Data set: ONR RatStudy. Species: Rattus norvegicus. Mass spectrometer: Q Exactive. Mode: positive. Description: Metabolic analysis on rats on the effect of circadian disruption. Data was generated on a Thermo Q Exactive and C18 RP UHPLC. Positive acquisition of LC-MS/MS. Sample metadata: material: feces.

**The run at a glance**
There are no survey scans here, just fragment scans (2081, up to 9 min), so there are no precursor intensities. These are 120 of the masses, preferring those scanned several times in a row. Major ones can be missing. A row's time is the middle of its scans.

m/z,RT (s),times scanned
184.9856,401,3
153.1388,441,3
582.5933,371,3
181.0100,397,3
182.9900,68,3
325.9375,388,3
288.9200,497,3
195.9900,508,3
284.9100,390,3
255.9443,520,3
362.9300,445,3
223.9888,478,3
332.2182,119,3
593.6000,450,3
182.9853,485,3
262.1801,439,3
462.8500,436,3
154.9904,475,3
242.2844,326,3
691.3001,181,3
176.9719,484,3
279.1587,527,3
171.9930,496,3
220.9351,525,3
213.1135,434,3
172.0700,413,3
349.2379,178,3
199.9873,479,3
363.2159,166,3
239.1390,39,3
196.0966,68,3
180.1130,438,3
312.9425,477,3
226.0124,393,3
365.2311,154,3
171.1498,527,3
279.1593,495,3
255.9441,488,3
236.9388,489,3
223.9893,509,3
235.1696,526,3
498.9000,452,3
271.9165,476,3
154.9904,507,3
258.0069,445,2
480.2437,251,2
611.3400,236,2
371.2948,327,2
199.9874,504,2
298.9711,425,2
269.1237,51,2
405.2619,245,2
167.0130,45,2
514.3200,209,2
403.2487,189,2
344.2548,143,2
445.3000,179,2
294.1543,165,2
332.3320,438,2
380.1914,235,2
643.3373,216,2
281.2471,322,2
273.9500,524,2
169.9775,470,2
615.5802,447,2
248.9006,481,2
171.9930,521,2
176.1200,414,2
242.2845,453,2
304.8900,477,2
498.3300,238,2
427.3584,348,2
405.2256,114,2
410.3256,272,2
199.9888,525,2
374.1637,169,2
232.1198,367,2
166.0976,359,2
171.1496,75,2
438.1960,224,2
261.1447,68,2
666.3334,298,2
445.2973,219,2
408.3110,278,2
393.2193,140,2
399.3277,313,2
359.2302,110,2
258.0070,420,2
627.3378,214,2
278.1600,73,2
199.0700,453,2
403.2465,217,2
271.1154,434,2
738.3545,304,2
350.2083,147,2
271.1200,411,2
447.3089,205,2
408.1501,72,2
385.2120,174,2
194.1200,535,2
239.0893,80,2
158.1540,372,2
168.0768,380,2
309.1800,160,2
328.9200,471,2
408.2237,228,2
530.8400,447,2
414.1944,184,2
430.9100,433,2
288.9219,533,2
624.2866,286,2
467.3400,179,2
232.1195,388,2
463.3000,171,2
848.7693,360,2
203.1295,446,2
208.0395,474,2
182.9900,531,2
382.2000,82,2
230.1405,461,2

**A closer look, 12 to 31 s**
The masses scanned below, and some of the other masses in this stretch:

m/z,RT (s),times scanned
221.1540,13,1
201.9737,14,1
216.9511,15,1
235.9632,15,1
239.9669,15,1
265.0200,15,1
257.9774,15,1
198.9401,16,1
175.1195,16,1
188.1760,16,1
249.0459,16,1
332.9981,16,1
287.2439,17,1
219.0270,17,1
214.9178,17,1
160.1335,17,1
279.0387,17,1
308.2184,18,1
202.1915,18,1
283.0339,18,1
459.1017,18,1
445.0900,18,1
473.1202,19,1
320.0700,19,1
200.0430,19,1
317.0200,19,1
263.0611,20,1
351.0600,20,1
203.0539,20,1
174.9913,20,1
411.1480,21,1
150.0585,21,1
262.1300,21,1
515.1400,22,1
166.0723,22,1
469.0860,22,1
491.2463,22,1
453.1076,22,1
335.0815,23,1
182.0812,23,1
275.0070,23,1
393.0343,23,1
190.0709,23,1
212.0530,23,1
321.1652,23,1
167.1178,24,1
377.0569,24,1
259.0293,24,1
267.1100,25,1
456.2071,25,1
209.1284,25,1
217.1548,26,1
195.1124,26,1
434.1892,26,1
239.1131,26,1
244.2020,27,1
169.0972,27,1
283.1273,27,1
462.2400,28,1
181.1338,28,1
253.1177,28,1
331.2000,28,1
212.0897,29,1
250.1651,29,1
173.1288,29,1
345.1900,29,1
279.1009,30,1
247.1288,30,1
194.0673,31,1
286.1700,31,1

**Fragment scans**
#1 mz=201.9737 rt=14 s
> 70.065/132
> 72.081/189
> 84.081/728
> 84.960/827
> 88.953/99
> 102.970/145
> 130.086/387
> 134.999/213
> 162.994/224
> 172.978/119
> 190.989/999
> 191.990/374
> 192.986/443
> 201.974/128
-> Formula: undetermined. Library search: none.

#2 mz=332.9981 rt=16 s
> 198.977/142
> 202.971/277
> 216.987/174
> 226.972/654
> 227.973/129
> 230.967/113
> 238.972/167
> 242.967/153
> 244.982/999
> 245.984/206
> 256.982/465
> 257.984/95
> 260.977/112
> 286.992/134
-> Reads as inorganic or metal-containing ion. Estimated probability 0.80.

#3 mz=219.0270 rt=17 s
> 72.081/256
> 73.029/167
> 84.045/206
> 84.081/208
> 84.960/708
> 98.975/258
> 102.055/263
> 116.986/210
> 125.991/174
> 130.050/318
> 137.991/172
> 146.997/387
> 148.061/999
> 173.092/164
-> Fragments with one fitting formula: 130.050 C5H8NO3+, 102.055 C4H8NO2+, 84.045 C4H6NO+, 73.029 C3H5O2+. Commonly read as 84.045 (glutamate or glutamine fragment), though other structures fit. Formula: undetermined. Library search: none.

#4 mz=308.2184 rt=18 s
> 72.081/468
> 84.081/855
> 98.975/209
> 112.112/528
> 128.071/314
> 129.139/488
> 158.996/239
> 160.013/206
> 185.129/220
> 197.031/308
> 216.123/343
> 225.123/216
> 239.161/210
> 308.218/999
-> Fragments with one fitting formula: 129.139 C7H17N2+, 112.112 C7H14N+, 84.081 C5H10N+, 72.081 C4H10N+. Commonly read as 84.081 (lysine or pipecolate immonium), though other structures fit. Formula: undetermined. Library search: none.

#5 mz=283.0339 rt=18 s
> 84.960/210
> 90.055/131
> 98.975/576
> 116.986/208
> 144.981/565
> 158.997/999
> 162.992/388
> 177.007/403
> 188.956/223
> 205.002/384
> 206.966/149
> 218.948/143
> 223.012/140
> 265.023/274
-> Reads as metal adduct ion. Estimated probability 0.65.

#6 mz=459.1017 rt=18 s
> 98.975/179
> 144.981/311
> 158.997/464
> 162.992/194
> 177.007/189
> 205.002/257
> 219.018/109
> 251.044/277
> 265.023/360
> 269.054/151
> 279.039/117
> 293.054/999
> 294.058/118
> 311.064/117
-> Precursor loses C6H12O6 to 279.039. Ranked ion formulas (unconfirmed): C12H29O14P2+ 0.09. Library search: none.

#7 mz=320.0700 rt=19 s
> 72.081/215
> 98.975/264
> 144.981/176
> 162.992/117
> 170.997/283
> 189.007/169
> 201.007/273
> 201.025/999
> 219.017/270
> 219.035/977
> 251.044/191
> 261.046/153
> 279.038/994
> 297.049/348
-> Fragments with one fitting formula: 72.081 C4H10N+. Formula: undetermined. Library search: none.

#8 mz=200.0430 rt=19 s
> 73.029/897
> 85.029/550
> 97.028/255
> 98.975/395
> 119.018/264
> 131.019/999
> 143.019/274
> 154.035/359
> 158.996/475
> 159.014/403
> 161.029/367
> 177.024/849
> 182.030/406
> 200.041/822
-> Formula: undetermined. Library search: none.

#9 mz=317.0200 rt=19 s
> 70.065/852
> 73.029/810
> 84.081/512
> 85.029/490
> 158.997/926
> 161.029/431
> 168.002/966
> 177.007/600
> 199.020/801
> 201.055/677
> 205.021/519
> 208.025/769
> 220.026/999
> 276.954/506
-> Fragments with one fitting formula: 85.029 C4H5O2+, 84.081 C5H10N+, 73.029 C3H5O2+, 70.065 C4H8N+. Commonly read as 84.081 (lysine or pipecolate immonium), 70.065 (proline immonium), though other structures fit. Ranked ion formulas (unconfirmed): C7H14N2O8PS+ 0.13. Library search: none.

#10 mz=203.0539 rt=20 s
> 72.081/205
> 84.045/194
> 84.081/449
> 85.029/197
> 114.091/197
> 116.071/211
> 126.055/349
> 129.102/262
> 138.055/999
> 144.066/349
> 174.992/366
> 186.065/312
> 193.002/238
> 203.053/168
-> Tentative composition C7H8N4NaO2+.

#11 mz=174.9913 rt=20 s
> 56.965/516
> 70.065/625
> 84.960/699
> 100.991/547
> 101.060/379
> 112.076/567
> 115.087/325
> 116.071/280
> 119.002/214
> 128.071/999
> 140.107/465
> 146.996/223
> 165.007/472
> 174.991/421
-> Precursor loses CO to 146.996, C2H2O3 to 100.991. Formula: undetermined. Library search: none.

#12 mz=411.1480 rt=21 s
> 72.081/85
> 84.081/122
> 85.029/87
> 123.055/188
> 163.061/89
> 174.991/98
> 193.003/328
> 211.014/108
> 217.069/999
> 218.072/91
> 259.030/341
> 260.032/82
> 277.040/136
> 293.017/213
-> Fragments with one fitting formula: 85.029 C4H5O2+, 84.081 C5H10N+, 72.081 C4H10N+. Formula: undetermined. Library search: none.

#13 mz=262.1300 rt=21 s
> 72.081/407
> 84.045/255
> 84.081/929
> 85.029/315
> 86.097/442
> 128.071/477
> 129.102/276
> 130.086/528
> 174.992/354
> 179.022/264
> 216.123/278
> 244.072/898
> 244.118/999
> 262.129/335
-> Tentative composition C11H20NO6+. This scan alone may not settle the call. Estimated probability 0.60.

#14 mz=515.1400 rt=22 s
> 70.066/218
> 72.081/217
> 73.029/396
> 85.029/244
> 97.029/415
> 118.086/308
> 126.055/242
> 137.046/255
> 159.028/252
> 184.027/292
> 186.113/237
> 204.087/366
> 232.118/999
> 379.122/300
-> Fragments with one fitting formula: 118.086 C5H12NO2+, 85.029 C4H5O2+, 73.029 C3H5O2+, 72.081 C4H10N+, 70.066 C4H8N+. Commonly read as 70.066 (proline immonium), though other structures fit. Formula: undetermined. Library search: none.

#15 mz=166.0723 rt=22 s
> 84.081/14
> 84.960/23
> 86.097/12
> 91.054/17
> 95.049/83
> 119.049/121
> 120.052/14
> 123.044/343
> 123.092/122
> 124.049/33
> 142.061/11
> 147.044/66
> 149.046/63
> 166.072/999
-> Precursor loses NH3 to 149.046. Tentative composition C6H8N5O+.

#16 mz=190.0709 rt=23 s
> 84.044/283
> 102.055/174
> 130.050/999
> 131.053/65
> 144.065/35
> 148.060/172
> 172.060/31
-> Neutral formula C7H11NO5 ([M+H]+); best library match N-acetyl-dl-glutamic acid, SMILES O=C(O)CCC(NC(C)=O)C(=O)O. Regioisomers cannot be ruled out by MS2. Compound class: Carboxylic acids and derivatives.

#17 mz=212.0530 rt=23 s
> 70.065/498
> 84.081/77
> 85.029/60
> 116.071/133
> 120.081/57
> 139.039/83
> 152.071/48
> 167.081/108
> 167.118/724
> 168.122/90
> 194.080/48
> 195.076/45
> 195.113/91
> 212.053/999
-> Appears at about the same time as scan 16, and the two masses fit one molecule, C7H11NO5, as [M+H]+ there and [M+Na]+ here. The ion is then C7H11NNaO5+.

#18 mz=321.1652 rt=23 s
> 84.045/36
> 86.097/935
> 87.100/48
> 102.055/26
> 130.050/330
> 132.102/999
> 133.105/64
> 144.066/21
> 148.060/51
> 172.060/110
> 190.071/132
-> Fragments with one fitting formula: 130.050 C5H8NO3+, 86.097 C5H12N+. Commonly read as 86.097 (leucine or isoleucine immonium), though other structures fit. Formula: undetermined. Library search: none.

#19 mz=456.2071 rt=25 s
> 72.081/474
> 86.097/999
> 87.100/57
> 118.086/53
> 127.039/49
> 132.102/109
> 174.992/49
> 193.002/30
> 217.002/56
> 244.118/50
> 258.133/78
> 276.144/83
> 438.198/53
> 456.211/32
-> Precursor loses C12H20O10 to 132.102. C18H34NO12+; most likely C18H33NO12 as [M+H]+. No structure assigned. Estimated probability 0.77.
Candidates for C18H33NO12 [M+H]+, with the chance of each:
  CC(C)CC(NC1OC(CO)C(OC2OC(CO)C(O)C(O)C2O)C(O)C1O)C(=O)O (7%)
  CC(C)CC(N)C(=O)OC1C(O)C(CO)OC(OC2OC(CO)C(O)C(O)C2O)C1O (4%)
  CC(C)CC(N)C(=O)OCC1OC(OC2C(CO)OC(O)C(O)C2O)C(O)C(O)C1O (3%)
  other (86%)

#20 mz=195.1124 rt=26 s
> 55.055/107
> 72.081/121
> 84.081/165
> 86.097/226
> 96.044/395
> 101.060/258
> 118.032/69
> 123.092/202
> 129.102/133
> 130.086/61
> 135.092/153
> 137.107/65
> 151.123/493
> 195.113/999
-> Precursor loses CO2 to 151.123, C2H4O2 to 135.092. C10H15N2O2+; most likely C10H14N2O2 as [M+H]+. No structure assigned. This scan alone may not settle the call. Estimated probability 0.75.

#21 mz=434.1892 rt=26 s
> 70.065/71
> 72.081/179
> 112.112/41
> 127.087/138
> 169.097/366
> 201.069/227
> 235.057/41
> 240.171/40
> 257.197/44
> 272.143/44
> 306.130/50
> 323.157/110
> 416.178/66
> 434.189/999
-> Precursor loses H2O to 416.178. C17H32N5O4S2+; most likely C17H31N5O4S2 as [M+H]+. No structure assigned. Estimated probability 0.87. Class: Carboxylic acids and derivatives.

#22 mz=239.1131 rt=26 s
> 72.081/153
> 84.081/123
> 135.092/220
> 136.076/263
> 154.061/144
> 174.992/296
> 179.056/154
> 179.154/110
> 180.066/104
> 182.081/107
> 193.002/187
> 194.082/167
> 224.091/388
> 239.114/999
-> Tentative composition C10H15N4O3+. The call may need more than this one scan. Estimated probability 0.76.

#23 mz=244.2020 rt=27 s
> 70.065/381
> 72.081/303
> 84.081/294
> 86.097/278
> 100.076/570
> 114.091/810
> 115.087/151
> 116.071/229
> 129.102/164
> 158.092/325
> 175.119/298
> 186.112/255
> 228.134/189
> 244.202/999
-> Composition C12H26N3O2+; not identified further. Estimated probability 0.95.

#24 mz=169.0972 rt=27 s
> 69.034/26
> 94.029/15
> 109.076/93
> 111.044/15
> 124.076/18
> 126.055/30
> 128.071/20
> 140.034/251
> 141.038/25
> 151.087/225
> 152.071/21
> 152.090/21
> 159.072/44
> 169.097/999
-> Precursor loses H2O to 151.087, C2H4O2 to 109.076. C8H13N2O2+; most likely C8H12N2O2 as [M+H]+. No structure assigned. Estimated probability 0.81.

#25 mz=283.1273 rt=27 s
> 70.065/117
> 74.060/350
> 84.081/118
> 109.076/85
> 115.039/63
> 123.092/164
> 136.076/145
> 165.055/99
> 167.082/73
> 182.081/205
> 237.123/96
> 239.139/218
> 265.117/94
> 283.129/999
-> Precursor loses H2O to 265.117. [M+H]+ of C13H18N2O5; probably Thr-Tyr, CC(O)C(N)C(=O)NC(Cc1ccc(O)cc1)C(=O)O or a near isomer. Estimated probability 0.72. Class: Carboxylic acids and derivatives.

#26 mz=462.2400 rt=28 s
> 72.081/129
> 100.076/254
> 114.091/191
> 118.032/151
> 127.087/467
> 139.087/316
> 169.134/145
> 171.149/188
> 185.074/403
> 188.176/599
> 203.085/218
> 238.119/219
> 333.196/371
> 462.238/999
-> Precursor loses C5H7NO3 to 333.196. Fragments with one fitting formula: 169.134 C9H17N2O+, 72.081 C4H10N+. Ranked ion formulas (unconfirmed): C24H36N3O4S+ 0.10. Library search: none.

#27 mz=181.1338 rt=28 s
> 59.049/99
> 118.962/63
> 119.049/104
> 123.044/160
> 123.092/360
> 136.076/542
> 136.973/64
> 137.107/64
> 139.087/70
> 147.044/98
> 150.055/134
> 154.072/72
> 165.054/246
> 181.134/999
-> Precursor loses C3H6 to 139.087, C2H7N to 136.076. Tentative composition C10H17N2O+. This scan alone may not settle the call. Estimated probability 0.75.

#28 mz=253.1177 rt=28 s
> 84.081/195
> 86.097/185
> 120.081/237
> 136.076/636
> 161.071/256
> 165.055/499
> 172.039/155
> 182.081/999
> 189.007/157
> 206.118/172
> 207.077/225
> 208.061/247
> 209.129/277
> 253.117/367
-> Precursor loses CO2 to 209.129, C2H7N to 208.061, C2H6O to 207.077. C12H17N2O4+; most likely C12H16N2O4 as [M+H]+. No structure assigned. Estimated probability 0.87.

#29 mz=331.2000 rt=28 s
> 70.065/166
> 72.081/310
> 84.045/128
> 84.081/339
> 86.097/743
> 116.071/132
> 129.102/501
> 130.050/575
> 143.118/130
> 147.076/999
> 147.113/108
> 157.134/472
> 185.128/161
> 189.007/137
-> C14H27N4O5+; most likely C14H26N4O5 as [M+H]+. No structure assigned. Estimated probability 0.97.
Candidates for C14H26N4O5 [M+H]+, with the chance of each:
  Ala-Leu-Gln, CC(C)CC(NC(=O)C(C)N)C(=O)NC(CCC(N)=O)C(=O)O (25%)
  Ala-Ile-Gln, CCC(C)C(NC(=O)C(C)N)C(=O)NC(CCC(N)=O)C(=O)O (11%)
  other (64%)

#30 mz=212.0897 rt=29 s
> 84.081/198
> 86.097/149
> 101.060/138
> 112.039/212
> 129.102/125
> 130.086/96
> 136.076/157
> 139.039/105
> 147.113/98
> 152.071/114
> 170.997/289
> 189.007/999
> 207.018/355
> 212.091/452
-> Tentative composition C8H15NNaO4+. This ion alone may not settle the call. Some main peaks are unassigned, so the spectrum may be mixed.

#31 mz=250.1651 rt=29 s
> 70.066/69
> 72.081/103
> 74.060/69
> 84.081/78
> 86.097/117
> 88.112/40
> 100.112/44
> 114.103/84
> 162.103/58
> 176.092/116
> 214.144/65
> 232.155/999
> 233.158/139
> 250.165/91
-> C11H24NO5+; most likely C11H23NO5 as [M+H]+. No structure assigned. Estimated probability 0.96. Class: Organooxygen compounds.
Candidates for C11H23NO5 [M+H]+, with the chance of each:
  3-[butyl(methyl)amino]-6-(hydroxymethyl)oxane-2,4,5-triol, CCCCN(C)C1C(O)OC(CO)C(O)C1O (24%)
  3,4,5,6-tetrahydroxy-2-(pentylamino)hexanal, CCCCCNC(C=O)C(O)C(O)C(O)CO (11%)
  CCC(C)N(C)C1C(O)OC(CO)C(O)C1O (4%)
  other (61%)

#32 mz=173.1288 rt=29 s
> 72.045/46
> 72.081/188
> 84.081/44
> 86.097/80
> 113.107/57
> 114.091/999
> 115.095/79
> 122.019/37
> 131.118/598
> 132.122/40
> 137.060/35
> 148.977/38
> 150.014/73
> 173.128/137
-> [M+H]+, C8H16N2O2, CC(=O)NCCCCNC(C)=O, N-(4-acetamidobutyl)acetamide [level 2] No standard was run, so an isomer is possible. Compound class: Organic acids and derivatives / Carboxylic acids and derivatives.

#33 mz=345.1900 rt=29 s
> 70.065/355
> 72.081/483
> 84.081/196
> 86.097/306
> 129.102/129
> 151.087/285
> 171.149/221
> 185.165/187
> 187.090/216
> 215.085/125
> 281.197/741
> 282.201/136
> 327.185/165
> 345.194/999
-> Fragments with one fitting formula: 86.097 C5H12N+, 84.081 C5H10N+, 72.081 C4H10N+, 70.065 C4H8N+. Commonly read as 86.097 (leucine or isoleucine immonium), 84.081 (lysine or pipecolate immonium), 70.065 (proline immonium), though other structures fit. Formula: undetermined. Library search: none.

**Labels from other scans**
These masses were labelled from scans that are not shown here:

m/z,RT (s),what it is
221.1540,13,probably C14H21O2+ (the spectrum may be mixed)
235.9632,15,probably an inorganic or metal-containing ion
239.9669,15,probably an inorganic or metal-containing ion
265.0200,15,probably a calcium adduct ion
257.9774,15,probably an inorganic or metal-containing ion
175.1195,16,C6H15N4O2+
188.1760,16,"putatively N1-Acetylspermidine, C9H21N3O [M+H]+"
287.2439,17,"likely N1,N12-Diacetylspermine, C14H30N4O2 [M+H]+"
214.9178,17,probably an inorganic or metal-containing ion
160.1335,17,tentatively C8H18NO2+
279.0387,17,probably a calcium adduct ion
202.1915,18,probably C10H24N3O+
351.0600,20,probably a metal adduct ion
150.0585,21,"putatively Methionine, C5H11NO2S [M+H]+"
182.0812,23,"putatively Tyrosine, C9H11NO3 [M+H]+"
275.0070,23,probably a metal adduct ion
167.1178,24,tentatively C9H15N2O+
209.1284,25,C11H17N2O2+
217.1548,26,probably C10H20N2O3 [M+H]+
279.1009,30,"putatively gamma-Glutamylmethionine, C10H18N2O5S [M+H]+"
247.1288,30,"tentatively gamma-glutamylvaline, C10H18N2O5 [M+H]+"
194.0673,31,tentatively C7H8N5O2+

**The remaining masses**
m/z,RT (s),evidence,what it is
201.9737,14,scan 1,no label
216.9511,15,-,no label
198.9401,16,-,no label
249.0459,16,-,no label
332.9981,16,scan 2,probably an inorganic or metal-containing ion
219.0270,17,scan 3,no label
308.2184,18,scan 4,no label
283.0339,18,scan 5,probably a metal adduct ion
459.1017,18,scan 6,no label
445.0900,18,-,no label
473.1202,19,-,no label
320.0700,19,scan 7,no label
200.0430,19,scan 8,no label
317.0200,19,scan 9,no label
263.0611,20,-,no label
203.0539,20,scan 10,tentatively C7H8N4NaO2+
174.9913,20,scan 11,no label
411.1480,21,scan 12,no label
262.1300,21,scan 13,tentatively C11H20NO6+
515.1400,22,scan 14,no label
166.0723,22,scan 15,tentatively C6H8N5O+
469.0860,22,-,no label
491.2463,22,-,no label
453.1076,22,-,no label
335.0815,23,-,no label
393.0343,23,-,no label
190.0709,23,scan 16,"putatively N-acetyl-dl-glutamic acid, C7H11NO5 [M+H]+"
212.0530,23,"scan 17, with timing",probably [M+Na]+ of the molecule that gives 190.0709 (putatively N-acetyl-dl-glutamic acid)
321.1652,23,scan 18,no label
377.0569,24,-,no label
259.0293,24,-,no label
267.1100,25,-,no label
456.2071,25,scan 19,probably C18H33NO12 [M+H]+
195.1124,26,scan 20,probably C10H14N2O2 [M+H]+
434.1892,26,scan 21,probably C17H31N5O4S2 [M+H]+
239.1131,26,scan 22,tentatively C10H15N4O3+
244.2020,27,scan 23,C12H26N3O2+
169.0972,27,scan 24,probably C8H12N2O2 [M+H]+
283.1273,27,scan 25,"likely Thr-Tyr or an isomer, C13H18N2O5 [M+H]+"
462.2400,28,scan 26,no label
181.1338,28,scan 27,tentatively C10H17N2O+
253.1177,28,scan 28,probably C12H16N2O4 [M+H]+
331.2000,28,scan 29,probably C14H26N4O5 [M+H]+
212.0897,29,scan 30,tentatively C8H15NNaO4+ (the spectrum may be mixed)
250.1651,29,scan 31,probably C11H23NO5 [M+H]+
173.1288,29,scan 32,"putatively N-(4-acetamidobutyl)acetamide, C8H16N2O2 [M+H]+"
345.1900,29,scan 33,no label
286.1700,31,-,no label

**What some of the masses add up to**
- At 23 s, 2 masses probably come from one molecule, putatively N-acetyl-dl-glutamic acid (C7H11NO5): 190.0709 [M+H]+ and 212.0530 [M+Na]+.